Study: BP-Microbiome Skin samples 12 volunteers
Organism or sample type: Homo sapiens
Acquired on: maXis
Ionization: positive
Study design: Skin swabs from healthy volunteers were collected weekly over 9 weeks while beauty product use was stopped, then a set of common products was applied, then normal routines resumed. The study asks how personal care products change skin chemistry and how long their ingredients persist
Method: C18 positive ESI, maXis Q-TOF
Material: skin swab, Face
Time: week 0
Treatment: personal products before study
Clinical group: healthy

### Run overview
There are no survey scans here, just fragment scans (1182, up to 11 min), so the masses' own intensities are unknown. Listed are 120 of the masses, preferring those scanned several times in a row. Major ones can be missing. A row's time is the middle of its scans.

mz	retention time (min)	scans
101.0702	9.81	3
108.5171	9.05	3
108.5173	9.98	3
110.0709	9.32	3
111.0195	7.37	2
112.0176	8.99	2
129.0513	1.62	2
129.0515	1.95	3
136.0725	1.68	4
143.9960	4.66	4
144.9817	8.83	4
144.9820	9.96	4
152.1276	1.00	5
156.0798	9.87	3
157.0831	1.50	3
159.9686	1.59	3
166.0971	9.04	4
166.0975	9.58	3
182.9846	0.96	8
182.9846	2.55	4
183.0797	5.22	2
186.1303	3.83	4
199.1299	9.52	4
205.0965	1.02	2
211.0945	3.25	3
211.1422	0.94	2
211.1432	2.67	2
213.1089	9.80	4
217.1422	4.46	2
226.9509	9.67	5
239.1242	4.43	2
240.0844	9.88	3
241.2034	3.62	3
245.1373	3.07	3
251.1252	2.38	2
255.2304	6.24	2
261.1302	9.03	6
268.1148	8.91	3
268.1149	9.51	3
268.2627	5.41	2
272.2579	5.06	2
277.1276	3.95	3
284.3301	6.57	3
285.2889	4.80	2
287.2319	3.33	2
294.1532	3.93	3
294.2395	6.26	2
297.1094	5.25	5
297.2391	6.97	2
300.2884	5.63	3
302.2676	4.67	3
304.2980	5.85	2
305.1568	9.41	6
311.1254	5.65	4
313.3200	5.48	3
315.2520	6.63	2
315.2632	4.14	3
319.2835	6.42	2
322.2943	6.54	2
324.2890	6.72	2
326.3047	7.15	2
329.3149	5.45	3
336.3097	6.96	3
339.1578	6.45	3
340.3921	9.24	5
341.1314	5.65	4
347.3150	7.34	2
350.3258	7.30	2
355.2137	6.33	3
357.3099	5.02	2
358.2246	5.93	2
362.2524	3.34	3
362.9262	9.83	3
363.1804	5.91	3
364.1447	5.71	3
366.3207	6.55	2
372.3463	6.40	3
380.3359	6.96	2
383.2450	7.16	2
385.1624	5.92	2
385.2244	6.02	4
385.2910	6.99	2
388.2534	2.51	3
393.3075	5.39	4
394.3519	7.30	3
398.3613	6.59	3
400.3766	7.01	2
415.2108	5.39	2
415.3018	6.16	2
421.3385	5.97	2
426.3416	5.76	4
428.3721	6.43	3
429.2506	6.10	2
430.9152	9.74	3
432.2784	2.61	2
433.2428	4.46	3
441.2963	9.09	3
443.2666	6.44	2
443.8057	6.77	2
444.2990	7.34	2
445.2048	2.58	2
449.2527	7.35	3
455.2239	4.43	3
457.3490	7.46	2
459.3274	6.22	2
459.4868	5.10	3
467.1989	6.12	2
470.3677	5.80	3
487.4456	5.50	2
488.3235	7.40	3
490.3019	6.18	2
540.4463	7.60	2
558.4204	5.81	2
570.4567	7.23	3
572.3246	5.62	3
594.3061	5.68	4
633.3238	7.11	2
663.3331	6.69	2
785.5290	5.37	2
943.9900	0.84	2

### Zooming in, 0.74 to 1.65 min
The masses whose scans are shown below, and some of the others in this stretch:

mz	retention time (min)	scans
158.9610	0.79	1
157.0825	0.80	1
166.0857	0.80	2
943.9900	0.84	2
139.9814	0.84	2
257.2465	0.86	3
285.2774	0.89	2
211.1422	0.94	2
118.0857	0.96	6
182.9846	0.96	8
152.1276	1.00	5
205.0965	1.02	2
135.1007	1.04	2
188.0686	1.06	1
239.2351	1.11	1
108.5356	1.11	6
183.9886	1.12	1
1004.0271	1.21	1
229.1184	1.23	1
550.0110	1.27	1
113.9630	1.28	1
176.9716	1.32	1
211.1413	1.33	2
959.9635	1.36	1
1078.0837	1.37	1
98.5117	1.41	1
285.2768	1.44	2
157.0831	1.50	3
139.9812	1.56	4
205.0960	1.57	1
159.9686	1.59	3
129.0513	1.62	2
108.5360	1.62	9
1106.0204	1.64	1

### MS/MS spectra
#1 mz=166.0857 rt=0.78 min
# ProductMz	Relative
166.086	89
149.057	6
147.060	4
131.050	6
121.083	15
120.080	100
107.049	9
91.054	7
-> C9H12NO2+; most likely C9H11NO2 as [M+H]+. No structure assigned. Estimated probability 0.94.
Candidates, with the chance of each: Cinnamic acid, O=C(O)C=Cc1ccccc1 as [M+NH4]+ 0.18; 2,3,5,6-tetrahydro-1H-indole-2-carboxylic acid, O=C(O)C1CC2=CCCC=C2N1 as [M+H]+ 0.06; other 0.76
Annotated peaks: 166.086 C9H12NO2+ (precursor); 131.050 C9H7O+ (H2O + NH3 lost); 120.080 C8H10N+ (CH2O2 lost); 107.049 C7H7O+ (C2H5NO lost); 91.054 C7H7+ (C2H5NO2 lost)

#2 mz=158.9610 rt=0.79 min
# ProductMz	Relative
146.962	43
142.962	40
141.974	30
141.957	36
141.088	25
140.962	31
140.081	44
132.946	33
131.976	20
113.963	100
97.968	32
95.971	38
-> Tentative composition CH5O5P2+. Another ion of the same compound would help confirm this.

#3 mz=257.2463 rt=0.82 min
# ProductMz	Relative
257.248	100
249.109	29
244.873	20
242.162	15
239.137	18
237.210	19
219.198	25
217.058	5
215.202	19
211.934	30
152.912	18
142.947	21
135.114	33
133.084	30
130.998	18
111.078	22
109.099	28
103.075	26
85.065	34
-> Tentative composition C16H33O2+. This scan alone may not settle the call. Much of the strong signal is not assigned to this ion.

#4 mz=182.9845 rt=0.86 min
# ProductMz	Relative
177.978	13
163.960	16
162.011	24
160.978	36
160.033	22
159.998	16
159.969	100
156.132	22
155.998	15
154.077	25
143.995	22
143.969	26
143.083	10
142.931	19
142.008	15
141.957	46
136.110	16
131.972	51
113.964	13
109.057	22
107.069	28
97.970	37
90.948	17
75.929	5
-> Reads as inorganic or metal-containing ion. This scan alone may not settle the call. Estimated probability 0.78.

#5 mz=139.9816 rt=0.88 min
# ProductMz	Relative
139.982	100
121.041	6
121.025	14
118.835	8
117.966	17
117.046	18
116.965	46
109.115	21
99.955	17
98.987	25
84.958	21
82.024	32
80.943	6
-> Reads as inorganic or metal-containing ion. This scan alone may not settle the call. Estimated probability 0.75.

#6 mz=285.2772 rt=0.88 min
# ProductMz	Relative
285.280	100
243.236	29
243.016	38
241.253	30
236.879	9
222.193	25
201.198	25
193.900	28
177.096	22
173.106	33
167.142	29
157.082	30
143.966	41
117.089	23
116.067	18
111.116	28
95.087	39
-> Tentative composition C18H37O2+. This scan alone may not settle the call. Much of the strong signal is not assigned to this ion.

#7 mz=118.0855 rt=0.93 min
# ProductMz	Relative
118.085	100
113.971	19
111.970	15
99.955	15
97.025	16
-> Tentative composition C5H12NO2+. This scan alone may not settle the call.

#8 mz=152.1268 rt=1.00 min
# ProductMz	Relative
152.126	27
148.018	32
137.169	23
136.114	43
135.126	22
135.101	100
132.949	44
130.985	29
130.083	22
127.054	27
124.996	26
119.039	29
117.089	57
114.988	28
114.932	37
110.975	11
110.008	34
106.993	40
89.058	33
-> Tentative composition C6H18NO3+. This scan alone may not settle the call. Much of the strong signal is not assigned to this ion.

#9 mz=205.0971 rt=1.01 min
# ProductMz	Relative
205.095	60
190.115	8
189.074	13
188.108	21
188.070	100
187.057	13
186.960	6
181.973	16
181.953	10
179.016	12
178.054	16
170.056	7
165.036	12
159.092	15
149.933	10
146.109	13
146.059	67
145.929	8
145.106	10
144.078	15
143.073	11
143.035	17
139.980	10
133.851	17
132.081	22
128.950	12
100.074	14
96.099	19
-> C11H13N2O2+; most likely C11H12N2O2 as [M+H]+. No structure assigned. Estimated probability 0.90.
Candidates for C11H12N2O2 [M+H]+, with the chance of each: Tryptophan, NC(Cc1c[nH]c2ccccc12)C(=O)O 0.24; 2-(1H-indol-3-ylmethylamino)acetic acid, O=C(O)CNCc1c[nH]c2ccccc12 0.03; other 0.73
Annotated peaks: 205.095 C11H13N2O2+ (precursor); 188.070 C11H10NO2+ (NH3 lost); 159.092 C10H11N2+ (CH2O2 lost); 146.059 C9H8NO+ (C2H5NO lost); 132.081 C9H10N+ (C2H3NO2 lost); 100.074 C5H10NO+

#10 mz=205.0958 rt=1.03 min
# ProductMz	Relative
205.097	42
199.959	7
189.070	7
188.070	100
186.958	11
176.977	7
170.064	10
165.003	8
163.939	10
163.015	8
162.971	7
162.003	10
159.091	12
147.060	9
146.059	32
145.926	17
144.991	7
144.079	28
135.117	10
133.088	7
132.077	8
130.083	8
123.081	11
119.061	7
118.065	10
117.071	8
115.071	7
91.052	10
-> C11H13N2O2+; most likely C11H12N2O2 as [M+H]+. No structure assigned. Estimated probability 0.72.
Candidates for C11H12N2O2 [M+H]+, with the chance of each: Tryptophan, NC(Cc1c[nH]c2ccccc12)C(=O)O 0.24; other 0.76
Annotated peaks: 205.097 C11H13N2O2+ (precursor); 188.070 C11H10NO2+ (NH3 lost); 159.091 C10H11N2+ (CH2O2 lost); 146.059 C9H8NO+ (C2H5NO lost); 144.079 C10H10N+ (CH3NO2 lost); 123.081 C8H11O+ (C3H2N2O lost); 119.061 C7H7N2+ (C4H6O2 lost); 118.065 C8H8N+ (C3H5NO2 lost)

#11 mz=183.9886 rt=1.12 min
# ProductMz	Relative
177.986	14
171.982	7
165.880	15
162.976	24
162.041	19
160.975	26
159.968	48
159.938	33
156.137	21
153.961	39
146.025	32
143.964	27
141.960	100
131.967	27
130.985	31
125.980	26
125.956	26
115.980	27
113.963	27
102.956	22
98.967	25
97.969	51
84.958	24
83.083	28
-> Reads as inorganic or metal-containing ion. This scan alone may not settle the call. Estimated probability 0.76.

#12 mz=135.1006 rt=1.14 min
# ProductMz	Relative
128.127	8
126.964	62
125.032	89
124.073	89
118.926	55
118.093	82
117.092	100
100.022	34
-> Tentative composition C6H15O3+. This scan alone may not settle the call. Much of the strong signal is not assigned to this ion.

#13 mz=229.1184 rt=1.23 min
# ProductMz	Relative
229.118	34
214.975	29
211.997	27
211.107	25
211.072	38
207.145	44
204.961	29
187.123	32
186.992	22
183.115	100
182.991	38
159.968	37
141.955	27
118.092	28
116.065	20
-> The ion is C10H17N2O4+. This scan alone may not settle the call. Much of the strong signal is not assigned to this ion.

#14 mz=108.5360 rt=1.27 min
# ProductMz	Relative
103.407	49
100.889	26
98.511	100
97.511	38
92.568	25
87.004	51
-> Reads as inorganic or metal-containing ion. This scan alone may not settle the call. Estimated probability 0.77.

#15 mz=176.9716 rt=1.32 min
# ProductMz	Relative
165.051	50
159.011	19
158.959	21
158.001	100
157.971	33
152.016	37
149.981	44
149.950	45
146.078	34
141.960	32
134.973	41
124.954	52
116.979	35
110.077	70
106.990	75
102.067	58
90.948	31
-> Tentative composition CH7O6P2+. Much of the strong signal is not assigned to this ion.

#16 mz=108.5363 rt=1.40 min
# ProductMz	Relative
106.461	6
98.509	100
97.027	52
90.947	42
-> Reads as inorganic or metal-containing ion. This scan alone may not settle the call. Estimated probability 0.77.

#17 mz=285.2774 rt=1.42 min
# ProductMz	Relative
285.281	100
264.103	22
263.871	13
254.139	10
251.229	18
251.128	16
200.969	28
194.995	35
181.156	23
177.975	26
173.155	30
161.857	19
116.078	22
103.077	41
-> Tentative composition C18H37O2+. This scan alone may not settle the call. Much of the strong signal is not assigned to this ion.

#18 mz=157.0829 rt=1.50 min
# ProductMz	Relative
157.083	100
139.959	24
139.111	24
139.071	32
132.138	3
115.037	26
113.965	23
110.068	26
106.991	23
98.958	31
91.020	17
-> Tentative composition C6H14NaO3+. Another ion of the same compound would help confirm this.

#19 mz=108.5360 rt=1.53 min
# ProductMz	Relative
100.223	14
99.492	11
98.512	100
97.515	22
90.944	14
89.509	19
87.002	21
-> Reads as inorganic or metal-containing ion. This scan alone may not settle the call. Estimated probability 0.78.

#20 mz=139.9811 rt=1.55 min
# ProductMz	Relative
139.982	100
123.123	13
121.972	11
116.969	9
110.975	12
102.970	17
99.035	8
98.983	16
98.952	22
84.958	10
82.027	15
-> Reads as inorganic or metal-containing ion. This scan alone may not settle the call. Estimated probability 0.69.

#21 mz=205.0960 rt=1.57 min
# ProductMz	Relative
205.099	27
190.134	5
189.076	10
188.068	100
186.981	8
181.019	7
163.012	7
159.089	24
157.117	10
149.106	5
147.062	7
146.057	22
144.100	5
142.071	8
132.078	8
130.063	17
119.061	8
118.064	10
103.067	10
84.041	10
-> The ion is C11H13N2O2+. This scan alone may not settle the call.

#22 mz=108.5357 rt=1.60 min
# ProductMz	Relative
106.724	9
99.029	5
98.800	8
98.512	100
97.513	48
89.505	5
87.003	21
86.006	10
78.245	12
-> Reads as inorganic or metal-containing ion. This scan alone may not settle the call. Estimated probability 0.62.

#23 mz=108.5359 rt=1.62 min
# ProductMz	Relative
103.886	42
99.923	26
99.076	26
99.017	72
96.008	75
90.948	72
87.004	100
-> Reads as inorganic or metal-containing ion. This scan alone may not settle the call. Estimated probability 0.66.

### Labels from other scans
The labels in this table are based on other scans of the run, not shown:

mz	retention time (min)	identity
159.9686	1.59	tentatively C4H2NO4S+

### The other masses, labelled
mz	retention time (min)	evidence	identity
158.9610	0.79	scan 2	tentatively CH5O5P2+
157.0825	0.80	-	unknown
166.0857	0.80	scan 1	probably C9H11NO2 [M+H]+
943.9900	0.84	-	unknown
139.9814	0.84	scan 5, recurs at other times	probably an inorganic or metal-containing ion (perhaps background, or a peak's tail)
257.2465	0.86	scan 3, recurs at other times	tentatively C16H33O2+ (the spectrum may be mixed) (perhaps background, or a peak's tail)
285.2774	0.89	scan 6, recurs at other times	tentatively C18H37O2+ (the spectrum may be mixed) (perhaps background, or a peak's tail)
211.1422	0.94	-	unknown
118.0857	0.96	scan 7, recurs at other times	tentatively C5H12NO2+ (perhaps background, or a peak's tail)
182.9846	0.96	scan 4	probably an inorganic or metal-containing ion
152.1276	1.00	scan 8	tentatively C6H18NO3+ (the spectrum may be mixed)
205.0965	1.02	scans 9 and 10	probably C11H12N2O2 [M+H]+
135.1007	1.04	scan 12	tentatively C6H15O3+ (the spectrum may be mixed)
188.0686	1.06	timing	probably [M+H-NH3]+ of the molecule that gives 205.0965 (C11H12N2O2)
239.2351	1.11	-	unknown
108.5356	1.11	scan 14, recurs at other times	probably an inorganic or metal-containing ion (perhaps background, or a peak's tail)
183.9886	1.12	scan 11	probably an inorganic or metal-containing ion
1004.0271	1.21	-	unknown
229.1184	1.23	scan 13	probably C10H17N2O4+ (the spectrum may be mixed)
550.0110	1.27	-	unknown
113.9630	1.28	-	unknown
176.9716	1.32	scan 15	tentatively CH7O6P2+ (the spectrum may be mixed)
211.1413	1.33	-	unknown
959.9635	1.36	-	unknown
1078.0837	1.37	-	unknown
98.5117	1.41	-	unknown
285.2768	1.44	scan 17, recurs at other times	tentatively C18H37O2+ (the spectrum may be mixed) (perhaps background, or a peak's tail)
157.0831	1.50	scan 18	tentatively C6H14NaO3+
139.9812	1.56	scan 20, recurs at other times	probably an inorganic or metal-containing ion (perhaps background, or a peak's tail)
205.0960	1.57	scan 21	probably C11H13N2O2+
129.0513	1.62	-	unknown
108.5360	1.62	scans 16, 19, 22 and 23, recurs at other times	probably an inorganic or metal-containing ion (perhaps background, or a peak's tail)
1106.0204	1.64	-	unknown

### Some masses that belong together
- At 1.02 min, 2 masses probably come from one molecule, C11H12N2O2: 205.0965 [M+H]+ and 188.0686 [M+H-NH3]+.